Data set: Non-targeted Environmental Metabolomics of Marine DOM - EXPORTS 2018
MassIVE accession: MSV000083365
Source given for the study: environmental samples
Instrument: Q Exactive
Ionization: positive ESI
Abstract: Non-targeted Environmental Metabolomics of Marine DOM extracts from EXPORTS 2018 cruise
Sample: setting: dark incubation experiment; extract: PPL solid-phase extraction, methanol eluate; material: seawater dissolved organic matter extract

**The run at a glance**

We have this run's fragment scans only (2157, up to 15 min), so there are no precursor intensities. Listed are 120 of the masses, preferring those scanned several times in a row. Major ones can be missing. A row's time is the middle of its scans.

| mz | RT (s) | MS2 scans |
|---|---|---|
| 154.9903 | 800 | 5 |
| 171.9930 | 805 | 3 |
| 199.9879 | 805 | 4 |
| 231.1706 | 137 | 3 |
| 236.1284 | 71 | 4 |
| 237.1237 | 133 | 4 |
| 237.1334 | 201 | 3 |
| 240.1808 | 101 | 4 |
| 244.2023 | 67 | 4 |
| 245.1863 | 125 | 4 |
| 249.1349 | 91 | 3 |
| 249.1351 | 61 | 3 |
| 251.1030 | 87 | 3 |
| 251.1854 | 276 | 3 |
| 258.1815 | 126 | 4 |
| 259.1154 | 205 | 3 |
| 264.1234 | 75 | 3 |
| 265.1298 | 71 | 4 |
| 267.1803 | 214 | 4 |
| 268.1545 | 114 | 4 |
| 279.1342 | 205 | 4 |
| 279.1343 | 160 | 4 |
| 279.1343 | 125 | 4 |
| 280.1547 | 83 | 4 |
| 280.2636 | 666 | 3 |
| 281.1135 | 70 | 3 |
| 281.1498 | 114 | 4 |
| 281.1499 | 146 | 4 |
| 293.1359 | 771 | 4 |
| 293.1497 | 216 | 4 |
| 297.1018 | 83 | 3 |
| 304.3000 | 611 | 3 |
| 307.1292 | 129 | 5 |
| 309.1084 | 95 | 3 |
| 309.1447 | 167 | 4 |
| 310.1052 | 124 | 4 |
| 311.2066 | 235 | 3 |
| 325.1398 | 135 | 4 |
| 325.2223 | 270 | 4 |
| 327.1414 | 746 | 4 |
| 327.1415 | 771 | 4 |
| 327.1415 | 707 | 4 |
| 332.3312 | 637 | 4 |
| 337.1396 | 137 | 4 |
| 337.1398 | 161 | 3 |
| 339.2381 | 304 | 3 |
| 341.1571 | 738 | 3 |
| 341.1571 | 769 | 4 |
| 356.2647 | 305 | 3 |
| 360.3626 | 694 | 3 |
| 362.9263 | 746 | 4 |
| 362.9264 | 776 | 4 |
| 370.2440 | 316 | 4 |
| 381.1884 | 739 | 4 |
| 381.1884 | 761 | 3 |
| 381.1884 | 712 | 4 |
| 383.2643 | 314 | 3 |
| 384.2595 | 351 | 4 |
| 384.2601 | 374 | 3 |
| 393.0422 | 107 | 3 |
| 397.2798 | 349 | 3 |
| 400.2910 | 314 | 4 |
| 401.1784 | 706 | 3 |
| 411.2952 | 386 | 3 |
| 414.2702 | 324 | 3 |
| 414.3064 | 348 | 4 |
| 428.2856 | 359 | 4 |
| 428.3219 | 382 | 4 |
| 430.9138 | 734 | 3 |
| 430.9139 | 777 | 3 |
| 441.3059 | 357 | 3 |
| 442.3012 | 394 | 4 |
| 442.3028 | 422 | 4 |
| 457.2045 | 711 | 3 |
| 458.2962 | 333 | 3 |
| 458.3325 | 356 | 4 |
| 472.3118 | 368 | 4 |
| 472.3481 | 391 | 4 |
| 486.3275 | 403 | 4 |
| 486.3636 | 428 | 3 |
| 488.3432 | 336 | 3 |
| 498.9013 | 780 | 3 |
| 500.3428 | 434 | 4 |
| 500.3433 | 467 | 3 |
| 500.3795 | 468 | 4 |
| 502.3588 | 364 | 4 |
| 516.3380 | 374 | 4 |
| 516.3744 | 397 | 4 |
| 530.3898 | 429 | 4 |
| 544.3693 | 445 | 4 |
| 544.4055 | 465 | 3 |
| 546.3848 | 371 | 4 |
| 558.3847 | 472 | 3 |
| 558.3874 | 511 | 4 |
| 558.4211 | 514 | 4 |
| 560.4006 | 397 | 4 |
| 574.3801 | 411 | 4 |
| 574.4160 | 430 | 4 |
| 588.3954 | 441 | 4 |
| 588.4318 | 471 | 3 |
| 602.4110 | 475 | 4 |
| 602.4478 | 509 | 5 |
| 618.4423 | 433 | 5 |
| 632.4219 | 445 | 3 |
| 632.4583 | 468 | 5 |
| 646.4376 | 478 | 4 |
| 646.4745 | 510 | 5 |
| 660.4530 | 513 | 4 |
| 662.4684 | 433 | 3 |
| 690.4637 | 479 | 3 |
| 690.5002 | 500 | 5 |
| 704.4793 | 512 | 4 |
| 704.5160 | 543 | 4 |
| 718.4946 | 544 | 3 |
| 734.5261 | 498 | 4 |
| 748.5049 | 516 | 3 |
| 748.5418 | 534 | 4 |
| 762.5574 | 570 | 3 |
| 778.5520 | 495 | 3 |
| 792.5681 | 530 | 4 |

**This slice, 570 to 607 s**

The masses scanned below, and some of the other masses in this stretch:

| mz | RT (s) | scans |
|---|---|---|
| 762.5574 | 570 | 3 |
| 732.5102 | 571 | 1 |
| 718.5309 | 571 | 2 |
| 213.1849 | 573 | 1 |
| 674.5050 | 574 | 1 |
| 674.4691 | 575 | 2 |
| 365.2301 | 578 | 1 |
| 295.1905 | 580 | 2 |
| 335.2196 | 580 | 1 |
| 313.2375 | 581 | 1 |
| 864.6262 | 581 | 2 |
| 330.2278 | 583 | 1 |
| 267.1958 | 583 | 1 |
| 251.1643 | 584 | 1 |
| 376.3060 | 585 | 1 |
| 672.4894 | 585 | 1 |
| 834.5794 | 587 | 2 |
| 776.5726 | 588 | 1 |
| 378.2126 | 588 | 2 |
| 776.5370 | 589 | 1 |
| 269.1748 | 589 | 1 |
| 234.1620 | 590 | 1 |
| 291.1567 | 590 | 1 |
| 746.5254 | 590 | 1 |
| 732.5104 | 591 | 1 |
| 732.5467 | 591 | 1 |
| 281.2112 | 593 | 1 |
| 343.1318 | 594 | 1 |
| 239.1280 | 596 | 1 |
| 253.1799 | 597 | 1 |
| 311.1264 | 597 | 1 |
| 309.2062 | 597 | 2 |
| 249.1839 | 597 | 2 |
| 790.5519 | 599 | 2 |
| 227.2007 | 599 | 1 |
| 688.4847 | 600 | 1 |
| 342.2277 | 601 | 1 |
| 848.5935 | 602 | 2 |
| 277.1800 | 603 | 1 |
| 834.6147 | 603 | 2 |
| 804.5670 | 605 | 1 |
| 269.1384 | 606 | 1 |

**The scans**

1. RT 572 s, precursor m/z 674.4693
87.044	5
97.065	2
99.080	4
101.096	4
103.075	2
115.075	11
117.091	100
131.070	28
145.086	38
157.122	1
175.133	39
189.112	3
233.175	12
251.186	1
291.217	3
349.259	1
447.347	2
C32H68NO13+; most likely C32H64O13 as [M+NH4]+. No structure assigned.
Peak formulas, by exact mass: 87.044 C4H7O2+; 99.080 C6H11O+; 101.096 C6H13O+; 115.075 C6H11O2+; 117.091 C6H13O2+; 131.070 C6H11O3+; 145.086 C7H13O3+; 175.133 C9H19O3+; 233.175 C12H25O4+

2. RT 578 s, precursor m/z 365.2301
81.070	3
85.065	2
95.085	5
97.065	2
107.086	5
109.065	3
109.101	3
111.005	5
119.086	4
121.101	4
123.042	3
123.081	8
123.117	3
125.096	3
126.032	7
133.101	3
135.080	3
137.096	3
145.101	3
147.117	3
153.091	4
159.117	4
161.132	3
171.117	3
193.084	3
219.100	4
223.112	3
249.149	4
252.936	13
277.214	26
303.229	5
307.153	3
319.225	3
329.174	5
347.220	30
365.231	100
Best ion formula, uncertain: C19H34NaO5+.
Structure candidates for C19H34O5 [M+Na]+, most likely first: CCC1OC(=O)CC(O)C(C)C(O)C(C)CCC(=O)C(C)CC1C: 0.17; CC1CCCC(O)CCCOC(=O)CC(O)C(C)(C)C(=O)C(C)C1: 0.08; CC1CCCOC(=O)CC(O)C(C)C(=O)C(C)C(O)C(C)CCC1: 0.03; not listed: 0.72
Peak formulas, by exact mass: 81.070 C6H9+; 85.065 C5H9O+; 95.085 C7H11+; 97.065 C6H9O+; 107.086 C8H11+; 109.065 C7H9O+; 109.101 C8H13+; 111.005 C3H4NaO3+; 119.086 C9H11+; 121.101 C9H13+; 123.042 C5H8NaO2+; 123.081 C8H11O+; 123.117 C9H15+; 125.096 C8H13O+; 126.032 C6H6O3+•; 133.101 C10H13+; 135.080 C9H11O+; 137.096 C9H13O+; 145.101 C11H13+; 147.117 C11H15+; 153.091 C9H13O2+; 159.117 C12H15+; 161.132 C12H17+; 171.117 C13H15+; 193.084 C9H14NaO3+ (loss of C10H20O2); 219.100 C11H16NaO3+ (loss of C8H18O2); 277.214 C16H30NaO2+ (loss of C3H4O3); 303.229 C18H32NaO2+ (loss of CH2O3); 307.153 C15H24NaO5+ (loss of C4H10); 319.225 C18H32NaO3+ (loss of CH2O2); 347.220 C19H32NaO4+ (loss of H2O); 365.231 C19H34NaO5+ (precursor)

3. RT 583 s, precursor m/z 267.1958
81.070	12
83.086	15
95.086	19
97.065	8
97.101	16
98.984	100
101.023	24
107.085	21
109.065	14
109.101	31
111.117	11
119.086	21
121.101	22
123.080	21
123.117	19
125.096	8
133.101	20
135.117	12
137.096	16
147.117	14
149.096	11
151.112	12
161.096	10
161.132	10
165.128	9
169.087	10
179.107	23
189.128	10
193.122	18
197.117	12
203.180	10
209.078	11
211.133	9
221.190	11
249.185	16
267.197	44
Ion formula C16H27O3+; adduct and structure open.
Peak formulas, by exact mass: 81.070 C6H9+ (loss of C10H18O3); 83.086 C6H11+ (loss of C10H16O3); 95.086 C7H11+ (loss of C9H16O3); 97.065 C6H9O+ (loss of C10H18O2); 97.101 C7H13+ (loss of C9H14O3); 101.023 C4H5O3+ (loss of C12H22); 107.085 C8H11+ (loss of C8H16O3); 109.065 C7H9O+ (loss of C9H18O2); 109.101 C8H13+ (loss of C8H14O3); 111.117 C8H15+ (loss of C8H12O3); 119.086 C9H11+ (loss of C7H16O3); 121.101 C9H13+ (loss of C7H14O3); 123.080 C8H11O+ (loss of C8H16O2); 123.117 C9H15+ (loss of C7H12O3); 125.096 C8H13O+ (loss of C8H14O2); 133.101 C10H13+ (loss of C6H14O3); 135.117 C10H15+ (loss of C6H12O3); 137.096 C9H13O+ (loss of C7H14O2); 147.117 C11H15+ (loss of C5H12O3); 149.096 C10H13O+ (loss of C6H14O2); 151.112 C10H15O+ (loss of C6H12O2); 161.132 C12H17+ (loss of C4H10O3); 165.128 C11H17O+ (loss of C5H10O2); 169.087 C9H13O3+ (loss of C7H14); 179.107 C11H15O2+ (loss of C5H12O); 189.128 C13H17O+; 193.122 C12H17O2+ (loss of C4H10O); 197.117 C11H17O3+ (loss of C5H10); 203.180 C15H23+ (loss of CH2O2 + H2O); 211.133 C12H19O3+ (loss of C4H8); 221.190 C15H25O+ (loss of CH2O2); 249.185 C16H25O2+ (loss of H2O); 267.197 C16H27O3+ (precursor)

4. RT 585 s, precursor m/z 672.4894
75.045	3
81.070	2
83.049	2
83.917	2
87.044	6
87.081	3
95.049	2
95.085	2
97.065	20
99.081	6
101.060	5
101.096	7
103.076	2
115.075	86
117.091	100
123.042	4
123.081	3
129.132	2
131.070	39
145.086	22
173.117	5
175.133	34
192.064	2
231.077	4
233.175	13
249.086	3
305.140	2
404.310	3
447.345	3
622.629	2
C33H70NO12+; most likely C33H66O12 as [M+NH4]+. No structure assigned.
Structure candidates for C33H66O12 [M+NH4]+, most likely first: CC(O)COC(C)COC(C)COC(C)COC(C)COC(C)COC(C)COC(C)COC(C)COC(C)COCC1CO1 (in silico): 0.13; not listed: 0.87
Peak formulas, by exact mass: 87.044 C4H7O2+; 97.065 C6H9O+; 99.081 C6H11O+; 101.060 C5H9O2+; 101.096 C6H13O+; 115.075 C6H11O2+; 117.091 C6H13O2+; 131.070 C6H11O3+; 145.086 C7H13O3+; 173.117 C9H17O3+; 175.133 C9H19O3+; 233.175 C12H25O4+

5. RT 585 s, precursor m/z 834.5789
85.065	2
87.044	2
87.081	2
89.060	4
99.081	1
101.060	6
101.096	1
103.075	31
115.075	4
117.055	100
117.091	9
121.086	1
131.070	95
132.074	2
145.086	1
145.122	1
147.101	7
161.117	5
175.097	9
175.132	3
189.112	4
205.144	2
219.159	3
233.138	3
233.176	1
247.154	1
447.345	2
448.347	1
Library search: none. No confident formula. Low-mass fragments fit 161.117 C8H17O3+, 147.101 C7H15O3+, 131.070 C6H11O3+, 117.091 C6H13O2+, 117.055 C5H9O3+, 103.075 C5H11O2+, 101.060 C5H9O2+.

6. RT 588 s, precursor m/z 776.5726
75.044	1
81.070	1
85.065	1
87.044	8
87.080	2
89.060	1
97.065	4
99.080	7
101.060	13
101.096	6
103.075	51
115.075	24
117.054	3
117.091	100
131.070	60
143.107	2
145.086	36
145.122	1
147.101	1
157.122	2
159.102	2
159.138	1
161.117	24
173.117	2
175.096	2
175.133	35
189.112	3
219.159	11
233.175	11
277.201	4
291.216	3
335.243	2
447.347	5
C38H82NO14+; most likely C38H78O14 as [M+NH4]+. No structure assigned.
Structure candidates for C38H78O14 [M+NH4]+, most likely first: CCOCC(O)COC(C)COC(C)COC(C)COC(C)COC(C)COC(C)COC(C)COC(C)COC(C)COC(C)COC(C)CO: 0.13; CC(O)COC(C)COC(C)COC(C)COC(C)COC(C)COC(C)COC(C)COC(C)COC(C)COC(C)COC(C)COCCO (in silico): 0.08; CC(CO)OCC(C)OCC(C)OCC(C)OCC(C)OCC(C)OCC(C)OCC(C)OCC(C)OCC(C)OCC(C)OCC(C)OCCO (in silico): 0.06; not listed: 0.73
Peak formulas, by exact mass: 87.044 C4H7O2+; 97.065 C6H9O+; 99.080 C6H11O+; 101.060 C5H9O2+; 101.096 C6H13O+; 103.075 C5H11O2+; 115.075 C6H11O2+; 117.091 C6H13O2+; 131.070 C6H11O3+; 145.086 C7H13O3+; 161.117 C8H17O3+; 175.133 C9H19O3+; 219.159 C11H23O4+; 233.175 C12H25O4+

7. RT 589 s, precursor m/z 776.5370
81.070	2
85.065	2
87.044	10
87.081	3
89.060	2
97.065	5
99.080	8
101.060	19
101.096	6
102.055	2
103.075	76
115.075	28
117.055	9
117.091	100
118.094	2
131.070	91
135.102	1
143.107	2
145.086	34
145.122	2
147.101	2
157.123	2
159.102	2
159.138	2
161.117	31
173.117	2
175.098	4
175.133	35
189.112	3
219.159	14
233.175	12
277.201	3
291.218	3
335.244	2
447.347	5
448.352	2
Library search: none. No confident formula. Low-mass fragments fit 161.117 C8H17O3+, 145.086 C7H13O3+, 131.070 C6H11O3+, 117.091 C6H13O2+, 117.055 C5H9O3+, 115.075 C6H11O2+, 103.075 C5H11O2+, 101.096 C6H13O+, 101.060 C5H9O2+, 99.080 C6H11O+, 97.065 C6H9O+, 87.044 C4H7O2+.

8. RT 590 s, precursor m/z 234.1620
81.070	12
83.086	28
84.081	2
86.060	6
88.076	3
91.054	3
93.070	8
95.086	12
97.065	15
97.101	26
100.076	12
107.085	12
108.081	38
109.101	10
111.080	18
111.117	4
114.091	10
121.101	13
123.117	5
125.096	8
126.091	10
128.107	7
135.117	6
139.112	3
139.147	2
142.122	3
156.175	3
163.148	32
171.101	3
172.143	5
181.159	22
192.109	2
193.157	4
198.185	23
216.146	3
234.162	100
Best ion formula, uncertain: C12H25ClNO+.
Peak formulas, by exact mass: 81.070 C6H9+; 83.086 C6H11+ (loss of C6H14ClNO); 84.081 C5H10N+ (loss of C7H15ClO); 86.060 C4H8NO+ (loss of C8H17Cl); 88.076 C4H10NO+ (loss of C8H15Cl); 93.070 C7H9+; 95.086 C7H11+; 97.065 C6H9O+; 97.101 C7H13+ (loss of C5H12ClNO); 100.076 C5H10NO+ (loss of C7H15Cl); 107.085 C8H11+; 109.101 C8H13+; 111.080 C7H11O+; 111.117 C8H15+ (loss of C4H10ClNO); 114.091 C6H12NO+ (loss of C6H13Cl); 121.101 C9H13+; 123.117 C9H15+; 125.096 C8H13O+; 128.107 C7H14NO+ (loss of C5H11Cl); 139.147 C10H19+ (loss of C2H6ClNO); 142.122 C8H16NO+ (loss of C4H9Cl); 156.175 C10H22N+ (loss of C2H3ClO); 198.185 C12H24NO+ (loss of HCl); 234.162 C12H25ClNO+ (precursor)

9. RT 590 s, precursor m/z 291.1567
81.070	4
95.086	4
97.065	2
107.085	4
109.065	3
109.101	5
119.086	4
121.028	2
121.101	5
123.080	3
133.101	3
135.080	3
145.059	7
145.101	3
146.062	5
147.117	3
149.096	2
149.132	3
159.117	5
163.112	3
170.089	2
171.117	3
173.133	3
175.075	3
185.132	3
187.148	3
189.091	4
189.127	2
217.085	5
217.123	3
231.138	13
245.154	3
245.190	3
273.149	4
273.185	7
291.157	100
Best ion formula, uncertain: C15H24NaO4+. This scan alone may not settle the call.
Peak formulas, by exact mass: 81.070 C6H9+; 95.086 C7H11+ (loss of C8H13NaO4); 97.065 C6H9O+ (loss of C9H15NaO3); 107.085 C8H11+ (loss of C7H13NaO4); 109.065 C7H9O+ (loss of C8H15NaO3); 109.101 C8H13+ (loss of C7H11NaO4); 119.086 C9H11+ (loss of C6H13NaO4); 121.028 C7H5O2+; 121.101 C9H13+ (loss of C6H11NaO4); 123.080 C8H11O+ (loss of C7H13NaO3); 133.101 C10H13+ (loss of C5H11NaO4); 135.080 C9H11O+ (loss of C6H13NaO3); 145.101 C11H13+; 147.117 C11H15+ (loss of C4H9NaO4); 149.096 C10H13O+ (loss of C5H11NaO3); 149.132 C11H17+ (loss of C4H7NaO4); 159.117 C12H15+; 163.112 C11H15O+ (loss of C4H9NaO3); 171.117 C13H15+; 173.133 C13H17+; 185.132 C14H17+; 187.148 C14H19+; 189.091 C12H13O2+; 189.127 C13H17O+; 217.123 C14H17O2+; 231.138 C15H19O2+; 291.157 C15H24NaO4+ (precursor)

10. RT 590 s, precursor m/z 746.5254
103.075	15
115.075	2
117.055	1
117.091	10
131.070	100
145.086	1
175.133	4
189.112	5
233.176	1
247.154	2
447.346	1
C36H76NO14+; most likely C36H72O14 as [M+NH4]+. No structure assigned.
Structure candidates for C36H72O14 [M+NH4]+, most likely first: CC(O)COC(C)COC(C)COC(C)COC(C)COC(C)COC(C)COC(C)COC(C)COC(C)COC(C)COC(C)C(=O)O (in silico): 0.10; CC(O)COC(C)COC(C)COC(C)COC(C)COC(C)COC(C)COC(C)COC(C)COC(C)COC(C)COCCC(=O)O: 0.05; not listed: 0.85
Peak formulas, by exact mass: 103.075 C5H11O2+; 117.091 C6H13O2+; 131.070 C6H11O3+; 175.133 C9H19O3+; 189.112 C9H17O4+

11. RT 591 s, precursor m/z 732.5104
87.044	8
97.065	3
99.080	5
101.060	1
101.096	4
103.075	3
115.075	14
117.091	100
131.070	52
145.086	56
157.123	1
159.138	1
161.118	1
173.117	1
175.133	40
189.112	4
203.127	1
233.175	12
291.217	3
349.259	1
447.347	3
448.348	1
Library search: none. Formula candidates: C35H74NO14+ 0.39; C39H76NO7P2+ 0.23. Low-mass fragments fit 145.086 C7H13O3+, 131.070 C6H11O3+, 117.091 C6H13O2+, 115.075 C6H11O2+, 99.080 C6H11O+, 87.044 C4H7O2+.

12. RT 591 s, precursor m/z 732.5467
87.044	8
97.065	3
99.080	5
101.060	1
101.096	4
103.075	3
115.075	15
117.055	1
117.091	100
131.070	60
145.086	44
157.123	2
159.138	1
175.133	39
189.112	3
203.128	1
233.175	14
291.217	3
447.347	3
[M+NH4]+ of C36H74O13; best candidate, uncertain: PPG (12), CC(O)COC(C)COC(C)COC(C)COC(C)COC(C)COC(C)COC(C)COC(C)COC(C)COC(C)COC(C)CO.
Structure candidates for C36H74O13 [M+NH4]+, most likely first: PPG (12), CC(O)COC(C)COC(C)COC(C)COC(C)COC(C)COC(C)COC(C)COC(C)COC(C)COC(C)COC(C)CO: 0.69; not listed: 0.31
Peak formulas, by exact mass: 87.044 C4H7O2+; 99.080 C6H11O+; 101.096 C6H13O+; 115.075 C6H11O2+; 117.091 C6H13O2+; 131.070 C6H11O3+; 145.086 C7H13O3+; 175.133 C9H19O3+; 233.175 C12H25O4+

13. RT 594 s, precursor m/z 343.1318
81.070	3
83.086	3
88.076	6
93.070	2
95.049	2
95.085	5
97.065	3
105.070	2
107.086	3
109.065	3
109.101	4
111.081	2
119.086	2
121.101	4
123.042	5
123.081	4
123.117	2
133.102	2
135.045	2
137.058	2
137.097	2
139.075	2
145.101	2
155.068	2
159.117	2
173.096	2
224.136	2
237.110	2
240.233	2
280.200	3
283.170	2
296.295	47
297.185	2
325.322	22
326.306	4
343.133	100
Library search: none. No confident formula. Low-mass fragments fit 123.117 C9H15+, 121.101 C9H13+, 109.101 C8H13+, 107.086 C8H11+, 97.065 C6H9O+, 95.085 C7H11+, 88.076 C4H10NO+, 83.086 C6H11+, 81.070 C6H9+.

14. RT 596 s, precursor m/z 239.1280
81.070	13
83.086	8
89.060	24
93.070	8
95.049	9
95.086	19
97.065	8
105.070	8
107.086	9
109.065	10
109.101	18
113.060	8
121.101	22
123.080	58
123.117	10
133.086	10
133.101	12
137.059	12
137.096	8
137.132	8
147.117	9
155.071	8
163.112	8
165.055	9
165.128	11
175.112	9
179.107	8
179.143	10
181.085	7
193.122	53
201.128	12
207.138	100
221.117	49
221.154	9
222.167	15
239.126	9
C13H19O4+; most likely C13H18O4 as [M+H]+. No structure assigned.
Peak formulas, by exact mass: 81.070 C6H9+ (loss of C7H10O4); 83.086 C6H11+ (loss of C7H8O4); 89.060 C4H9O2+ (loss of C9H10O2); 93.070 C7H9+ (loss of C6H10O4); 95.049 C6H7O+ (loss of C7H12O3); 95.086 C7H11+ (loss of C6H8O4); 97.065 C6H9O+ (loss of C7H10O3); 105.070 C8H9+ (loss of C5H10O4); 107.086 C8H11+ (loss of C5H8O4); 109.065 C7H9O+ (loss of C6H10O3); 109.101 C8H13+ (loss of C5H6O4); 113.060 C6H9O2+ (loss of C7H10O2); 121.101 C9H13+ (loss of C4H6O4); 123.080 C8H11O+ (loss of C5H8O3); 123.117 C9H15+ (loss of C4H4O4); 133.086 C6H13O3+ (loss of C7H6O); 133.101 C10H13+ (loss of C3H6O4); 137.059 C8H9O2+ (loss of C5H10O2); 137.096 C9H13O+ (loss of C4H6O3); 137.132 C10H17+ (loss of C3H2O4); 147.117 C11H15+ (loss of C2H4O4); 155.071 C8H11O3+ (loss of C5H8O); 163.112 C11H15O+ (loss of C2H4O3); 165.055 C9H9O3+ (loss of C4H10O); 165.128 C11H17O+ (loss of C2H2O3); 175.112 C12H15O+ (loss of CH2O2 + H2O); 179.107 C11H15O2+ (loss of C2H4O2); 193.122 C12H17O2+ (loss of CH2O2); 221.117 C13H17O3+ (loss of H2O); 239.126 C13H19O4+ (precursor)

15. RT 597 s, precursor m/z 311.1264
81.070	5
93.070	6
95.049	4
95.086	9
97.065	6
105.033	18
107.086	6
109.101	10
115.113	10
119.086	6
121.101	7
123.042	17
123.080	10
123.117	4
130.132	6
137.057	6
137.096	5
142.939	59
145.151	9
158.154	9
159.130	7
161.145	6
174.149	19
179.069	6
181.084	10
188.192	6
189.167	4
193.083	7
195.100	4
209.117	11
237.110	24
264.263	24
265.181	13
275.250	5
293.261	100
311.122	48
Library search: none. No confident formula. Low-mass fragments fit 174.149 C9H20NO2+, 158.154 C9H20NO+, 123.080 C8H11O+, 121.101 C9H13+, 119.086 C9H11+, 109.101 C8H13+, 107.086 C8H11+, 97.065 C6H9O+, 95.086 C7H11+, 93.070 C7H9+.

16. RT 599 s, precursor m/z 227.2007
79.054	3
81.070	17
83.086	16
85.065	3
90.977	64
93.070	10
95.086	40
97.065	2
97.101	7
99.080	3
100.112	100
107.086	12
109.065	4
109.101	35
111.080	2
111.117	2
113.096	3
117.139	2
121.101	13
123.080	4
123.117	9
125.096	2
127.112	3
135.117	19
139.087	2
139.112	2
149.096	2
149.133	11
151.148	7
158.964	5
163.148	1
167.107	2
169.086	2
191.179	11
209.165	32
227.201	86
C14H27O2+; most likely C14H26O2 as [M+H]+. No structure assigned.

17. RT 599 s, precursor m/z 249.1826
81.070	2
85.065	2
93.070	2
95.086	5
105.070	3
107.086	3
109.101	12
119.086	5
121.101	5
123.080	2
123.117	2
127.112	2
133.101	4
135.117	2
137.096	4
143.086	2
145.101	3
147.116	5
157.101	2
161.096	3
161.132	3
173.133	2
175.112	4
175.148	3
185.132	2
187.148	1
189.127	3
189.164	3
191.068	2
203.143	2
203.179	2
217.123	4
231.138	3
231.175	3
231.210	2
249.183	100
Best ion formula, uncertain: C14H26NaO2+.
Peak formulas, by exact mass: 81.070 C6H9+ (loss of C8H17NaO2); 85.065 C5H9O+ (loss of C9H17NaO); 93.070 C7H9+; 95.086 C7H11+ (loss of C7H15NaO2); 105.070 C8H9+; 107.086 C8H11+; 109.101 C8H13+ (loss of C6H13NaO2); 119.086 C9H11+; 121.101 C9H13+; 123.080 C8H11O+; 123.117 C9H15+ (loss of C5H11NaO2); 127.112 C8H15O+ (loss of C6H11NaO); 133.101 C10H13+; 135.117 C10H15+; 137.096 C9H13O+; 147.116 C11H15+; 161.132 C12H17+; 175.148 C13H19+; 189.164 C14H21+; 249.183 C14H26NaO2+ (precursor)

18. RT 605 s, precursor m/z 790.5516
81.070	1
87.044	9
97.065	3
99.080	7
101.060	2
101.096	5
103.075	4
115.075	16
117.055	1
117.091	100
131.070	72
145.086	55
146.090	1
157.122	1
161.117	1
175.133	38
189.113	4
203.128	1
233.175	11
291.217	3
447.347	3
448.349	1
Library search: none. No confident formula. Low-mass fragments fit 145.086 C7H13O3+, 131.070 C6H11O3+, 117.091 C6H13O2+, 115.075 C6H11O2+, 99.080 C6H11O+, 87.044 C4H7O2+.

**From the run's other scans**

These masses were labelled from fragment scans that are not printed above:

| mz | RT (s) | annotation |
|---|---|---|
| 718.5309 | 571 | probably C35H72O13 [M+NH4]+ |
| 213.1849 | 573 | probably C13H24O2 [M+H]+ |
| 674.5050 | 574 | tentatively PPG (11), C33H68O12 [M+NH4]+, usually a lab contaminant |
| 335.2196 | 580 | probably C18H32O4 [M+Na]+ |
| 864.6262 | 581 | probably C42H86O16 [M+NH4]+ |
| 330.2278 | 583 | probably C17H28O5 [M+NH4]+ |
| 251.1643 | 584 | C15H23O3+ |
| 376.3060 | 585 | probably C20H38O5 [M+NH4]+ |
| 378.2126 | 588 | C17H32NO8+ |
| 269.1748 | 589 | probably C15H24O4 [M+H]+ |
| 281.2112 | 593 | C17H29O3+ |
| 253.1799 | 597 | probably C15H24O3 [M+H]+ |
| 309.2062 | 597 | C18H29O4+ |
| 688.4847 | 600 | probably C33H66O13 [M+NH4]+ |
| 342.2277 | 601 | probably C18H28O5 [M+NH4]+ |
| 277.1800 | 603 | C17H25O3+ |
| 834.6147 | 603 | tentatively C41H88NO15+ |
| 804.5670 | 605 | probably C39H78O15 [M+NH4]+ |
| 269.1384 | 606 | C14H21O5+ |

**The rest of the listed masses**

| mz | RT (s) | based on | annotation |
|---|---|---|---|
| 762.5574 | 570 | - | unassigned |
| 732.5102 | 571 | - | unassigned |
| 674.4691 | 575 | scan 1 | probably C32H64O13 [M+NH4]+ |
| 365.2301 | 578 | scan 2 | tentatively C19H34NaO5+ |
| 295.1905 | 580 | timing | probably [M+H-H2O]+ of the molecule that gives 330.2278 (C17H28O5) |
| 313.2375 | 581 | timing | probably [M+H]+ of the molecule that gives 335.2196 (C18H32O4) |
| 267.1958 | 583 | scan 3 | C16H27O3+ |
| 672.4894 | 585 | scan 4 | probably C33H66O12 [M+NH4]+ |
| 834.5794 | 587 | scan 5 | unassigned |
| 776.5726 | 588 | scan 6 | probably C38H78O14 [M+NH4]+ |
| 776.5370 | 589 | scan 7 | unassigned |
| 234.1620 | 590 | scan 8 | tentatively C12H25ClNO+ |
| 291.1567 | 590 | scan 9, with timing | probably [M+Na]+ of the molecule that gives 269.1748 (C15H24O4) |
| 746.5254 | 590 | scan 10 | probably C36H72O14 [M+NH4]+ |
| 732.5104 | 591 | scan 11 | unassigned |
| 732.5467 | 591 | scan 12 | tentatively PPG (12), C36H74O13 [M+NH4]+, usually a lab contaminant |
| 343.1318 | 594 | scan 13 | unassigned |
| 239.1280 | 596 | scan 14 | probably C13H18O4 [M+H]+ |
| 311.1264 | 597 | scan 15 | unassigned |
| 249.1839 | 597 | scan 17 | tentatively C14H26NaO2+ |
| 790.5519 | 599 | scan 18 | unassigned |
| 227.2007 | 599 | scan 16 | probably C14H26O2 [M+H]+ |
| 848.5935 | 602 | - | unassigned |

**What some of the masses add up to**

- At 580 s, 2 masses probably come from one molecule, C18H32O4: 335.2196 [M+Na]+ and 313.2375 [M+H]+.
- At 583 s, 2 masses probably come from one molecule, C17H28O5: 330.2278 [M+NH4]+ and 295.1905 [M+H-H2O]+.
- At 589 s, 2 masses probably come from one molecule, C15H24O4: 269.1748 [M+H]+ and 291.1567 [M+Na]+.